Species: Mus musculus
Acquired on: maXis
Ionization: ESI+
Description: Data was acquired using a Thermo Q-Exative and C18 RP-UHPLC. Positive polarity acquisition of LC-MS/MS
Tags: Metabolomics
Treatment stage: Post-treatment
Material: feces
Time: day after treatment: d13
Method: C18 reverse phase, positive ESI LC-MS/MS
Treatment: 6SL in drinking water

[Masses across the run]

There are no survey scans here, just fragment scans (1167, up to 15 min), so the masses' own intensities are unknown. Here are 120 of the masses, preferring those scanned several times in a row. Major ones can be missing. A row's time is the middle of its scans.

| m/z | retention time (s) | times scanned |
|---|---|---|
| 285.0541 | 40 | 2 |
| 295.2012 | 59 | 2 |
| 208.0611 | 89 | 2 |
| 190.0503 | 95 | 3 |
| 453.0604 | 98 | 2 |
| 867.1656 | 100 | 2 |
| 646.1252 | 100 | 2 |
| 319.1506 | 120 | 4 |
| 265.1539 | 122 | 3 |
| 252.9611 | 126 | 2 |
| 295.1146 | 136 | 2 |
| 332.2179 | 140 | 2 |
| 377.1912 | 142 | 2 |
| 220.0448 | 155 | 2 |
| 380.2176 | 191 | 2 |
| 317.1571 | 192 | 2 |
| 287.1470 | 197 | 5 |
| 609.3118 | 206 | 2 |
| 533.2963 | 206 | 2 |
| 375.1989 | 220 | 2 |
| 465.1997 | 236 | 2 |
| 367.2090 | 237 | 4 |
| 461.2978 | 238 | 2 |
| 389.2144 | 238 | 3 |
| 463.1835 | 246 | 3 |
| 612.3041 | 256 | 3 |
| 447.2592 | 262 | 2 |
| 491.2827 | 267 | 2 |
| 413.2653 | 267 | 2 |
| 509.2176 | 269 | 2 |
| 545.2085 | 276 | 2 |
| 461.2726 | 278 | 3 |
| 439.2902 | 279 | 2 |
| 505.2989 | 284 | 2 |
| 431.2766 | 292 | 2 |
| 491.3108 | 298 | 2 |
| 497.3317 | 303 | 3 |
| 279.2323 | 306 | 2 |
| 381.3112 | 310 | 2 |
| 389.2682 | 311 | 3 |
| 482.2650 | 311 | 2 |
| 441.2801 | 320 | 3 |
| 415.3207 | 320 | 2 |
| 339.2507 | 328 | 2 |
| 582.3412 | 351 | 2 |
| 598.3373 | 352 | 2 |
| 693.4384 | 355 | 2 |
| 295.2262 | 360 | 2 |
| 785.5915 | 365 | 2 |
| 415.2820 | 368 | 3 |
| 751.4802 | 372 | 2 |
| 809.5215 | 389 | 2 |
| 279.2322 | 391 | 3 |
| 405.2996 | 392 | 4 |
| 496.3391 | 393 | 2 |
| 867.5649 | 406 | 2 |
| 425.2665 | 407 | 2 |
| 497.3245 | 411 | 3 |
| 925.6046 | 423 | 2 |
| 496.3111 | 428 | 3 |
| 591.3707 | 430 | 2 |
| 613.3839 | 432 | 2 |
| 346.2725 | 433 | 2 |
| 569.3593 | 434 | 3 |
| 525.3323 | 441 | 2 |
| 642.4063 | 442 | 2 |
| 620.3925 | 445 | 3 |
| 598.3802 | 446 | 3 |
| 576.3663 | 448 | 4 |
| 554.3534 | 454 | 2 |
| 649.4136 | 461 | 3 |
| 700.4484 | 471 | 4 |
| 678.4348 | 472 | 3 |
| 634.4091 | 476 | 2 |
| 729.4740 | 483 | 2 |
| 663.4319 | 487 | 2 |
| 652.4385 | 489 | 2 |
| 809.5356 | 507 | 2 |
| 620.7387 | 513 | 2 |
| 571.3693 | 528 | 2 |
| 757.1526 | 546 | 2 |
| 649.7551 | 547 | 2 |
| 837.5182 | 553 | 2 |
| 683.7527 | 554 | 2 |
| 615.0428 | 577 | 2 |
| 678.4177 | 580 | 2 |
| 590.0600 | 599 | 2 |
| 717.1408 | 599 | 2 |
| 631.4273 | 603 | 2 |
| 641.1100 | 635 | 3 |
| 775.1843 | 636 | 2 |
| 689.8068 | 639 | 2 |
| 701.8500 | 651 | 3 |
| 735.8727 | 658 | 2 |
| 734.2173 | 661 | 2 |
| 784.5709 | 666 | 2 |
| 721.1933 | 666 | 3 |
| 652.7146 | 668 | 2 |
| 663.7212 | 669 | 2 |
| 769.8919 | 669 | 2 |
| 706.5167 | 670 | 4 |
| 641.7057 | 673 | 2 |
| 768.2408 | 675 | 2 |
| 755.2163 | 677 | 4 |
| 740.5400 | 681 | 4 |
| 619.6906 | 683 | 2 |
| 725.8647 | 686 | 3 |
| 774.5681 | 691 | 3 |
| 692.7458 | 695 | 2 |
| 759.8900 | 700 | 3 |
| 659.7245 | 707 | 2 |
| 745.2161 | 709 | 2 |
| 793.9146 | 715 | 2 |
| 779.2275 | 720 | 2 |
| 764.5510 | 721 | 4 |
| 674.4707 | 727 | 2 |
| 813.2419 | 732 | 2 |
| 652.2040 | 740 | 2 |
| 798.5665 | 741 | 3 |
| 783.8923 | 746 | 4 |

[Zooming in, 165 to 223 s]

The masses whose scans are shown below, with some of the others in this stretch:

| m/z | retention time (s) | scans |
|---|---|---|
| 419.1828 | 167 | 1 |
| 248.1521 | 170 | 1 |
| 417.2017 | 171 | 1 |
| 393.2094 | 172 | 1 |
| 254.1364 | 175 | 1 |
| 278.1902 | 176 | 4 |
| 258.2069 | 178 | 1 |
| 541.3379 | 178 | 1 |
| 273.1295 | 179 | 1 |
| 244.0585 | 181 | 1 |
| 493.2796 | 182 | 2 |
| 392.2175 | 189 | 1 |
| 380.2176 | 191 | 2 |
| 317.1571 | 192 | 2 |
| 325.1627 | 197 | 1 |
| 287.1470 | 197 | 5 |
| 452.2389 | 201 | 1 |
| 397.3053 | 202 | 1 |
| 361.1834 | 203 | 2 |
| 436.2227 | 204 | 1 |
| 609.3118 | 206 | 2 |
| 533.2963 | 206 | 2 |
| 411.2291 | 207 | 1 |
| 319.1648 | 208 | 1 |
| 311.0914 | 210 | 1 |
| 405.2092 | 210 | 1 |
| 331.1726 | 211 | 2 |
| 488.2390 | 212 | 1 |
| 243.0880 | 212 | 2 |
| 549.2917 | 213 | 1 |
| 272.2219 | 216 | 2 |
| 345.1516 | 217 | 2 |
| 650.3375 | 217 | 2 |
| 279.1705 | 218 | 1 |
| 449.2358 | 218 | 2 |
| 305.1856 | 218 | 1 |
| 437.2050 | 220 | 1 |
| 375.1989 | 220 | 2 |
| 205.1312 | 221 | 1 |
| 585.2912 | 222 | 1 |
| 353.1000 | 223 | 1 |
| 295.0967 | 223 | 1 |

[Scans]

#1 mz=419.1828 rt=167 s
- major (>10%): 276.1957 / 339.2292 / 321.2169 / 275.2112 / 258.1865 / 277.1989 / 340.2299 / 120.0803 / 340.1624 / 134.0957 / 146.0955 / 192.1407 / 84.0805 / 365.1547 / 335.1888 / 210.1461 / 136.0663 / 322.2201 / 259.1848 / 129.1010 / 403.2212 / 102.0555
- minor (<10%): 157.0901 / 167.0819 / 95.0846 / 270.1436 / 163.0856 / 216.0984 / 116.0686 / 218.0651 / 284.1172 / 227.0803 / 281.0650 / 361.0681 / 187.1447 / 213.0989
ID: Fragments with one fitting formula: 146.0955 C10H12N+, 134.0957 C9H12N+, 120.0803 C8H10N+, 102.0555 C4H8NO2+, 95.0846 C7H11+, 84.0805 C5H10N+. Often a marker: 120.0803 (phenylalanine immonium); isomers are possible. Formula: undetermined. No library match.

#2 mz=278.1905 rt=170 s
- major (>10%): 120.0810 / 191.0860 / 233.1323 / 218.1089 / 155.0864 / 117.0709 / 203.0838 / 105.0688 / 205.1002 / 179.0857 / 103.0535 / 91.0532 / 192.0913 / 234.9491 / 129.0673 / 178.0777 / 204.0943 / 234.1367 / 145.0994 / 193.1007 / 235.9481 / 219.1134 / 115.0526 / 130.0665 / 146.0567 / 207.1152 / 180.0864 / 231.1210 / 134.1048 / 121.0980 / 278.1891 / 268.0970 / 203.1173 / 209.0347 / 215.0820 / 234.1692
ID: The ion is C20H24N+.

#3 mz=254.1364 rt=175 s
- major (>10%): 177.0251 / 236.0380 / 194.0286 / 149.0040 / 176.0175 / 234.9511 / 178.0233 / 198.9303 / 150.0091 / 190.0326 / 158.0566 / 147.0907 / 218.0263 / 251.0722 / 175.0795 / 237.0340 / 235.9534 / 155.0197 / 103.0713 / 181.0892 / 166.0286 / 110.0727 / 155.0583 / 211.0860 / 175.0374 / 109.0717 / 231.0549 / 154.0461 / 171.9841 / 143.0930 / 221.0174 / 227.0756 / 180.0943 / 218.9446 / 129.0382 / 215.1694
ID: Fragments with one fitting formula: 147.0907 C9H11N2+. Formula: undetermined. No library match.

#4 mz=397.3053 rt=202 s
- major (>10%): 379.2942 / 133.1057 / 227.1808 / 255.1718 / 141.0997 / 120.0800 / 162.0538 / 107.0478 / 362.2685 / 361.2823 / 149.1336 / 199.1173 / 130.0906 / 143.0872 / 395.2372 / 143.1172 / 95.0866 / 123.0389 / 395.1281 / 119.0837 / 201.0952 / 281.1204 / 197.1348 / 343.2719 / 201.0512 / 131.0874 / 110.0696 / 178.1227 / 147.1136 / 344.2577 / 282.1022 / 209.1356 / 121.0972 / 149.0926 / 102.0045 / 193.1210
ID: Ion formula probably C22H41N2O4+.

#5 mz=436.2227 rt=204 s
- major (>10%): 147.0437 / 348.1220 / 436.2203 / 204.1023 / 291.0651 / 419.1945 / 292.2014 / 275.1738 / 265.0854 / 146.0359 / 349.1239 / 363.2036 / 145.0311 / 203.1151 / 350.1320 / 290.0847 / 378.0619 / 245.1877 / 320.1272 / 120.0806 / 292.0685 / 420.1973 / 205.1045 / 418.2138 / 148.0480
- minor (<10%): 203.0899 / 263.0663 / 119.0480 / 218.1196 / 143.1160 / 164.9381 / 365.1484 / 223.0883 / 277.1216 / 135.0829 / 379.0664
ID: Likely formula C25H29N3O4 ([M+H]+, ion C25H30N3O4+). Confidence 0.83.
Assigned peaks:
- 436.2203: precursor
- 419.1945: C25H27N2O4+ loss of NH3
- 418.2138: C25H28N3O3+ loss of H2O
- 365.1484: C21H21N2O4+ loss of C4H9N
- 348.1220: C21H18NO4+ loss of C4H12N2
- 320.1272: C20H18NO3+
- 291.0651: C18H11O4+
- 277.1216: C19H17O2+
- 275.1738: C16H23N2O2+
- 265.0854: C17H13O3+
- 245.1877: C15H23N3+•
- 204.1023: C12H14NO2+
- 147.0437: C9H7O2+
- 146.0359: C9H6O2+•
- 120.0806: C8H10N+
Structure candidates for C25H29N3O4 [M+H]+, most likely first:
- Cadabicine, O=C1C=Cc2ccc(O)c(c2)Oc2ccc(cc2)C=CC(=O)NCCCNCCCCN1 (18%)
- O=C1C=Cc2ccc(cc2)Oc2cc(ccc2O)C=CC(=O)NCCCNCCCCN1 (in silico) (8%)
- not listed (74%)

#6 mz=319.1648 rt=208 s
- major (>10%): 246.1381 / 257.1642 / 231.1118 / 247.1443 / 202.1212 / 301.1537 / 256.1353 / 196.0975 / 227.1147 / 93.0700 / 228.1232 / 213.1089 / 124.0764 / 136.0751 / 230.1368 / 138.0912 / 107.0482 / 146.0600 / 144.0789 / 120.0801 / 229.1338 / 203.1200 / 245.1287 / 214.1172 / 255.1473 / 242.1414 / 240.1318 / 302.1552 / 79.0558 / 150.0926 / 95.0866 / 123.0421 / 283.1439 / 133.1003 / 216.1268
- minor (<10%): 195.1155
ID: Ion formula probably C17H23N2O4+. Confidence 0.71.
Assigned peaks:
- 301.1537: C17H21N2O3+ loss of H2O
- 283.1439: C17H19N2O2+ loss of 2 H2O
- 257.1642: C16H21N2O+ loss of CH2O3
- 255.1473: C16H19N2O+ loss of CH2O2 + H2O
- 245.1287: C14H17N2O2+ loss of C3H6O2
- 242.1414: C15H18N2O+•
- 231.1118: C13H15N2O2+ loss of C4H8O2
- 229.1338: C14H17N2O+ loss of C3H6O3
- 228.1232: C11H18NO4+ loss of C6H5N
- 227.1147: C11H17NO4+•
- 202.1212: C13H16NO+
- 196.0975: C10H14NO3+
- 195.1155: C15H15+
- 146.0600: C9H8NO+
- 138.0912: C8H12NO+
- 136.0751: C8H10NO+
- 133.1003: C10H13+
- 124.0764: C7H10NO+
- 120.0801: C8H10N+
- 107.0482: C7H7O+
- 93.0700: C7H9+

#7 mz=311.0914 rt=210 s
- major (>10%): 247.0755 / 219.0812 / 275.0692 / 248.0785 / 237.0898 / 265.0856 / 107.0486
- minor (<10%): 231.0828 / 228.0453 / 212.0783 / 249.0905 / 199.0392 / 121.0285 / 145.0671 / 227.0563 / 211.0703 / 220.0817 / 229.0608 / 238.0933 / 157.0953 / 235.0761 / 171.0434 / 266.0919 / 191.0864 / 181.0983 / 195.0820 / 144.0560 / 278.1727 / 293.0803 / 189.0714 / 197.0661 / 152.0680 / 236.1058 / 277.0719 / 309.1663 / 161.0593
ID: Likely formula C18H14O5 ([M+H]+, ion C18H15O5+). Confidence 0.84.
Assigned peaks:
- 293.0803: C18H13O4+ loss of H2O
- 275.0692: C18H11O3+ loss of 2 H2O
- 265.0856: C17H13O3+ loss of CH2O2
- 249.0905: C17H13O2+ loss of CH2O3
- 247.0755: C17H11O2+ loss of CH2O2 + H2O
- 237.0898: C16H13O2+ loss of C2H2O3
- 235.0761: C16H11O2+ loss of C2H4O3
- 219.0812: C16H11O+ loss of C2H4O4
- 199.0392: C12H7O3+
- 191.0864: C15H11+
- 171.0434: C11H7O2+
- 161.0593: C10H9O2+
- 121.0285: C7H5O2+
- 107.0486: C7H7O+

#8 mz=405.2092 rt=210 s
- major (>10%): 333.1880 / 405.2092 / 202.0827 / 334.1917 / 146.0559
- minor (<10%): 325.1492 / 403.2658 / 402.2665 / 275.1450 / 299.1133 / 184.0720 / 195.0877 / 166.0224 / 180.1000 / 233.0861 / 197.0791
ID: Likely formula C17H34O9 ([M+Na]+, ion C17H34NaO9+). This scan alone may not settle the call. Confidence 0.79.
Assigned peaks:
- 405.2092: precursor
- 333.1880: C14H30NaO7+ loss of C3H4O2
- 325.1492: C13H25O9+ loss of C4H9Na
- 275.1450: C11H24NaO6+
Structure candidates for C17H34O9 [M+Na]+, most likely first:
- CCOCCOCCOCCOCCOCCOCCOCCC(=O)O (19%)
- not listed (81%)

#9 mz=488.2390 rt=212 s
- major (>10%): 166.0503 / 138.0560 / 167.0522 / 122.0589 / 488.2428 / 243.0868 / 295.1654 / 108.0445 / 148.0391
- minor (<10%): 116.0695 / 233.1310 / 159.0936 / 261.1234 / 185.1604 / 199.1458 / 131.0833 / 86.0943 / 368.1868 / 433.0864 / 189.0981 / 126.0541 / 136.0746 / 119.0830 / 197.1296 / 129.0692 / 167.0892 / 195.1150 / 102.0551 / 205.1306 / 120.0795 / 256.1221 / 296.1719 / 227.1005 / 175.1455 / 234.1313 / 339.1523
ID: Fragments with one fitting formula: 129.0692 C10H9+, 116.0695 C5H10NO2+, 108.0445 C6H6NO+, 102.0551 C4H8NO2+. Formula: undetermined. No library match.

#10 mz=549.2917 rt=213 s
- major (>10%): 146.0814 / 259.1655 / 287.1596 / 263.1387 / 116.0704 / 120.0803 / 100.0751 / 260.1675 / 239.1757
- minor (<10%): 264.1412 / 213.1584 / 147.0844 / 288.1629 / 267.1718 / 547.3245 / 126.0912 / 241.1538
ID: Ion formula probably C27H41N4O8+. Confidence 0.63.
Assigned peaks:
- 287.1596: C13H23N2O5+
- 263.1387: C14H19N2O3+
- 259.1655: C12H23N2O4+
- 239.1757: C13H23N2O2+
- 213.1584: C11H21N2O2+
- 146.0814: C6H12NO3+
- 120.0803: C8H10N+
- 116.0704: C5H10NO2+
- 100.0751: C5H10NO+

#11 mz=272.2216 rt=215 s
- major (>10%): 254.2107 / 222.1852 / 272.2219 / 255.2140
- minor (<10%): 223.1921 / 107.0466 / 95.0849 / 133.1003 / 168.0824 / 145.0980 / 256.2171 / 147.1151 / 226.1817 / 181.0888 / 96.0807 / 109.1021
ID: Tentatively COC(=O)CCCCCCCC1CCC(O)C(C)N1 (C15H29NO3, [M+H]+). Confidence 0.50.
Assigned peaks:
- 272.2219: precursor
- 254.2107: C15H28NO2+ loss of H2O
- 222.1852: C14H24NO+
- 133.1003: C10H13+
- 95.0849: C7H11+
Structure candidates for C15H29NO3 [M+H]+, most likely first:
- COC(=O)CCCCCCCC1CCC(O)C(C)N1 (50%)
- not listed (50%)

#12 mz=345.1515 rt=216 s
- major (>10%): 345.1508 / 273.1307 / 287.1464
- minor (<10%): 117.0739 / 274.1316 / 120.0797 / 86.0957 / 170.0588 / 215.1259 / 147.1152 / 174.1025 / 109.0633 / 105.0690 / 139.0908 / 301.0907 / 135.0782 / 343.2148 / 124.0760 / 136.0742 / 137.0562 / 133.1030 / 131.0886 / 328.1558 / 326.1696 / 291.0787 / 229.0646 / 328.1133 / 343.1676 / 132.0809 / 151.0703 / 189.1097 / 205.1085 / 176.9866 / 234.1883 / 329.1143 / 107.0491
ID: Fragments with one fitting formula: 132.0809 C9H10N+, 124.0760 C7H10NO+, 105.0690 C8H9+, 86.0957 C5H12N+. Formula: undetermined. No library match.

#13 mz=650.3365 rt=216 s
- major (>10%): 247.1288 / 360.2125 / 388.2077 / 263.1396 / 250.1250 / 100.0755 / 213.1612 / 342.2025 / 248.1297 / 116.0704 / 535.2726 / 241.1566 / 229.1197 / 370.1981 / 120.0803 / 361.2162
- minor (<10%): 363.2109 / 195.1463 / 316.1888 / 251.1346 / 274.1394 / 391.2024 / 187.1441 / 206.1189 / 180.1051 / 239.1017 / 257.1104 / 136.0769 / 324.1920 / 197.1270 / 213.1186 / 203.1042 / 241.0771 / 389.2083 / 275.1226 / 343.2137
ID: Likely formula C31H47N5O10 ([M+H]+, ion C31H48N5O10+). Confidence 0.79. Likely class: Carboxylic acids and derivatives.
Assigned peaks:
- 535.2726: C26H39N4O8+
- 391.2024: C12H31N4O10+
- 388.2077: C17H30N3O7+
- 360.2125: C16H30N3O6+
- 342.2025: C16H28N3O5+
- 324.1920: C16H26N3O4+
- 275.1226: C11H19N2O6+
- 274.1394: C11H20N3O5+
- 263.1396: C14H19N2O3+
- 251.1346: C8H19N4O5+
- 247.1288: C10H19N2O5+
- 241.1566: C15H19N3+•
- 239.1017: C11H15N2O4+
- 229.1197: C13H15N3O+•
- 213.1186: C5H17N4O5+
- 187.1441: C9H19N2O2+
- 120.0803: C8H10N+
- 116.0704: C5H10NO2+
- 100.0755: C5H10NO+

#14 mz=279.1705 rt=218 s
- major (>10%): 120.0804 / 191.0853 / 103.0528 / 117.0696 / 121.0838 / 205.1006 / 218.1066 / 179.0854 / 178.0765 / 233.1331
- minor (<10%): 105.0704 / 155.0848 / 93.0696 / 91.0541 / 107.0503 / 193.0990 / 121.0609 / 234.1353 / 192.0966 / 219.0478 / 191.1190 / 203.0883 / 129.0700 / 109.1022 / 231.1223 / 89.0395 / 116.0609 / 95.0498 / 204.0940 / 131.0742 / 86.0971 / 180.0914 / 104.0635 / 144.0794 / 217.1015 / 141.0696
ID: [M+H]+ of C15H22N2O3; a weak lead is Phenylalanylisoleucine, CCC(C)C(NC(=O)C(N)Cc1ccccc1)C(=O)O or something close to it. Confidence 0.67. Likely class: Carboxylic acids and derivatives.
Assigned peaks:
- 179.0854: C14H11+
- 178.0765: C14H10+•
- 155.0848: C12H11+
- 121.0609: C3H9N2O3+
- 120.0804: C8H10N+
- 117.0696: C9H9+
- 105.0704: C8H9+
- 93.0696: C7H9+
- 91.0541: C7H7+

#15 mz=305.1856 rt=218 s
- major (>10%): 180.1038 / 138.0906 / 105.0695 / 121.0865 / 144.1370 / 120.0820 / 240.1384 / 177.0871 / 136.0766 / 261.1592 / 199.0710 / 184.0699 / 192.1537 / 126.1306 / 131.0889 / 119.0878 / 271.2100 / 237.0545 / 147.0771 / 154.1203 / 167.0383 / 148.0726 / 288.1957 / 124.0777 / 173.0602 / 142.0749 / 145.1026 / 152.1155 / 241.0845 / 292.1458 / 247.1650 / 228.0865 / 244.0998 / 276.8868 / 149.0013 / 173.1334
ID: Ion formula probably C17H25N2O3+. Much of the strong signal is not assigned to this ion.

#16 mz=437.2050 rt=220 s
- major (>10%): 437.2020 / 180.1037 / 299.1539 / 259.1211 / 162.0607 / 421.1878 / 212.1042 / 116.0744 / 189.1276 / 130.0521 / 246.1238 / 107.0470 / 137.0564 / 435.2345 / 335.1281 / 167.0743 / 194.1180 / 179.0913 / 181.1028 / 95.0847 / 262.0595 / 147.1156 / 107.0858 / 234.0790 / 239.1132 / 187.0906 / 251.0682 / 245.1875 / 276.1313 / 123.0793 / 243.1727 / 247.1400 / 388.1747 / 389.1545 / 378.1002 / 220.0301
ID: Ion formula probably C23H30N2NaO5+. Another ion of the same compound would help confirm this. Confidence 0.80.
Assigned peaks:
- 437.2020: precursor
- 421.1878: C23H28NNaO5+•
- 335.1281: C21H19O4+
- 299.1539: C21H19N2+
- 276.1313: C14H21NaO4+•
- 259.1211: C16H16N2Na+
- 251.0682: C14H12NaO3+
- 247.1400: C12H20N2NaO2+
- 246.1238: C16H17NNa+
- 245.1875: C15H26NaO+
- 234.0790: C15H10N2O+•
- 212.1042: C12H15NNaO+
- 194.1180: C11H16NO2+
- 189.1276: C13H17O+
- 179.0913: C7H15O5+
- 130.0521: C8H6N2+•
- 123.0793: C8H11O+
- 107.0858: C8H11+
- 107.0470: C5H8NaO+
- 95.0847: C7H11+

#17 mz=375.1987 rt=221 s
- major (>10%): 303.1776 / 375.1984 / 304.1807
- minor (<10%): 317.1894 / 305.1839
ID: Likely formula C16H32O8 ([M+Na]+, ion C16H32NaO8+). Confidence 0.94. Likely class: Carboxylic acids and derivatives.
Assigned peaks:
- 375.1984: precursor
- 303.1776: C13H28NaO6+ loss of C3H4O2
Structure candidates for C16H32O8 [M+Na]+, most likely first:
- CCCOCCOCCOCCOCCOCCOCCC(=O)O (9%)
- CC(C)OCCOCCOCCOCCOCCOCCC(=O)O (4%)
- not listed (87%)

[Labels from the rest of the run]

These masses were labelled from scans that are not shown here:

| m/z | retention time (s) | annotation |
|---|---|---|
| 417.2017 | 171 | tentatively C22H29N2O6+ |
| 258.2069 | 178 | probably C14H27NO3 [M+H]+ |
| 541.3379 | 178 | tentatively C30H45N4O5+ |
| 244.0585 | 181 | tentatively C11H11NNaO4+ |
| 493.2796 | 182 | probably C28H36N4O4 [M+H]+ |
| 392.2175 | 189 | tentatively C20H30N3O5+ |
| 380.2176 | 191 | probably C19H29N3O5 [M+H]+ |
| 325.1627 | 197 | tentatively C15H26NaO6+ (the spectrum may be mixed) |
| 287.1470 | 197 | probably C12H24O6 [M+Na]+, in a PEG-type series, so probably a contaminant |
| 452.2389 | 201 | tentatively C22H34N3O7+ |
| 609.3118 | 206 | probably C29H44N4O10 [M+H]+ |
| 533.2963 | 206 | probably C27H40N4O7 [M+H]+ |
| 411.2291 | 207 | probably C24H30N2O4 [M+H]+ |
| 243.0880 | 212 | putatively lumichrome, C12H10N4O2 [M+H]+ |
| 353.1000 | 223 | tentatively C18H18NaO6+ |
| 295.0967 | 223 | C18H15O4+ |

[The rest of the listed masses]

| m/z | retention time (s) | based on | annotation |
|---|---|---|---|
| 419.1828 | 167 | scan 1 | unassigned |
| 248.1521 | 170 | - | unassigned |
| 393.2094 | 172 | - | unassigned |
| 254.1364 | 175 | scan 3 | unassigned |
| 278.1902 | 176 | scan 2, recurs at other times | probably C20H24N+ (perhaps background, or a peak's tail) |
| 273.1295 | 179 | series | probably a PEG-type polymer or detergent, in a series 44.026 Da apart in neutral mass |
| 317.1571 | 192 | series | probably a PEG-type polymer or detergent, in a series 44.026 Da apart in neutral mass |
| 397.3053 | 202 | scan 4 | tentatively C22H41N2O4+ |
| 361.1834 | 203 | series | probably a PEG-type polymer or detergent, in a series 44.026 Da apart in neutral mass |
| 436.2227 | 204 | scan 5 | probably C25H29N3O4 [M+H]+ |
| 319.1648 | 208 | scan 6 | tentatively C17H23N2O4+ |
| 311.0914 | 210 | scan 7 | probably C18H14O5 [M+H]+ |
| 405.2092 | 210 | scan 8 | probably C17H34O9 [M+Na]+, in a PEG-type series, so probably a contaminant |
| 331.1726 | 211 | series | probably a PEG-type polymer or detergent, in a series 44.026 Da apart in neutral mass |
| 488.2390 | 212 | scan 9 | unassigned |
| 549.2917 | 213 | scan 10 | tentatively C27H41N4O8+ |
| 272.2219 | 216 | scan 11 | tentatively COC(=O)CCCCCCCC1CCC(O)C(C)N1, C15H29NO3 [M+H]+ |
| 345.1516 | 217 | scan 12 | unassigned |
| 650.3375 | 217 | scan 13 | probably C31H47N5O10 [M+H]+ |
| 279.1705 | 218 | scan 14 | tentatively Phenylalanylisoleucine or an isomer, C15H22N2O3 [M+H]+ |
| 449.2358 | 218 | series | probably a PEG-type polymer or detergent, in a series 44.026 Da apart in neutral mass |
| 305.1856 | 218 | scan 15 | tentatively C17H25N2O3+ (the spectrum may be mixed) |
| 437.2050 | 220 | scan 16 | tentatively C23H30N2NaO5+ |
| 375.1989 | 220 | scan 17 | probably C16H32O8 [M+Na]+, in a PEG-type series, so probably a contaminant |
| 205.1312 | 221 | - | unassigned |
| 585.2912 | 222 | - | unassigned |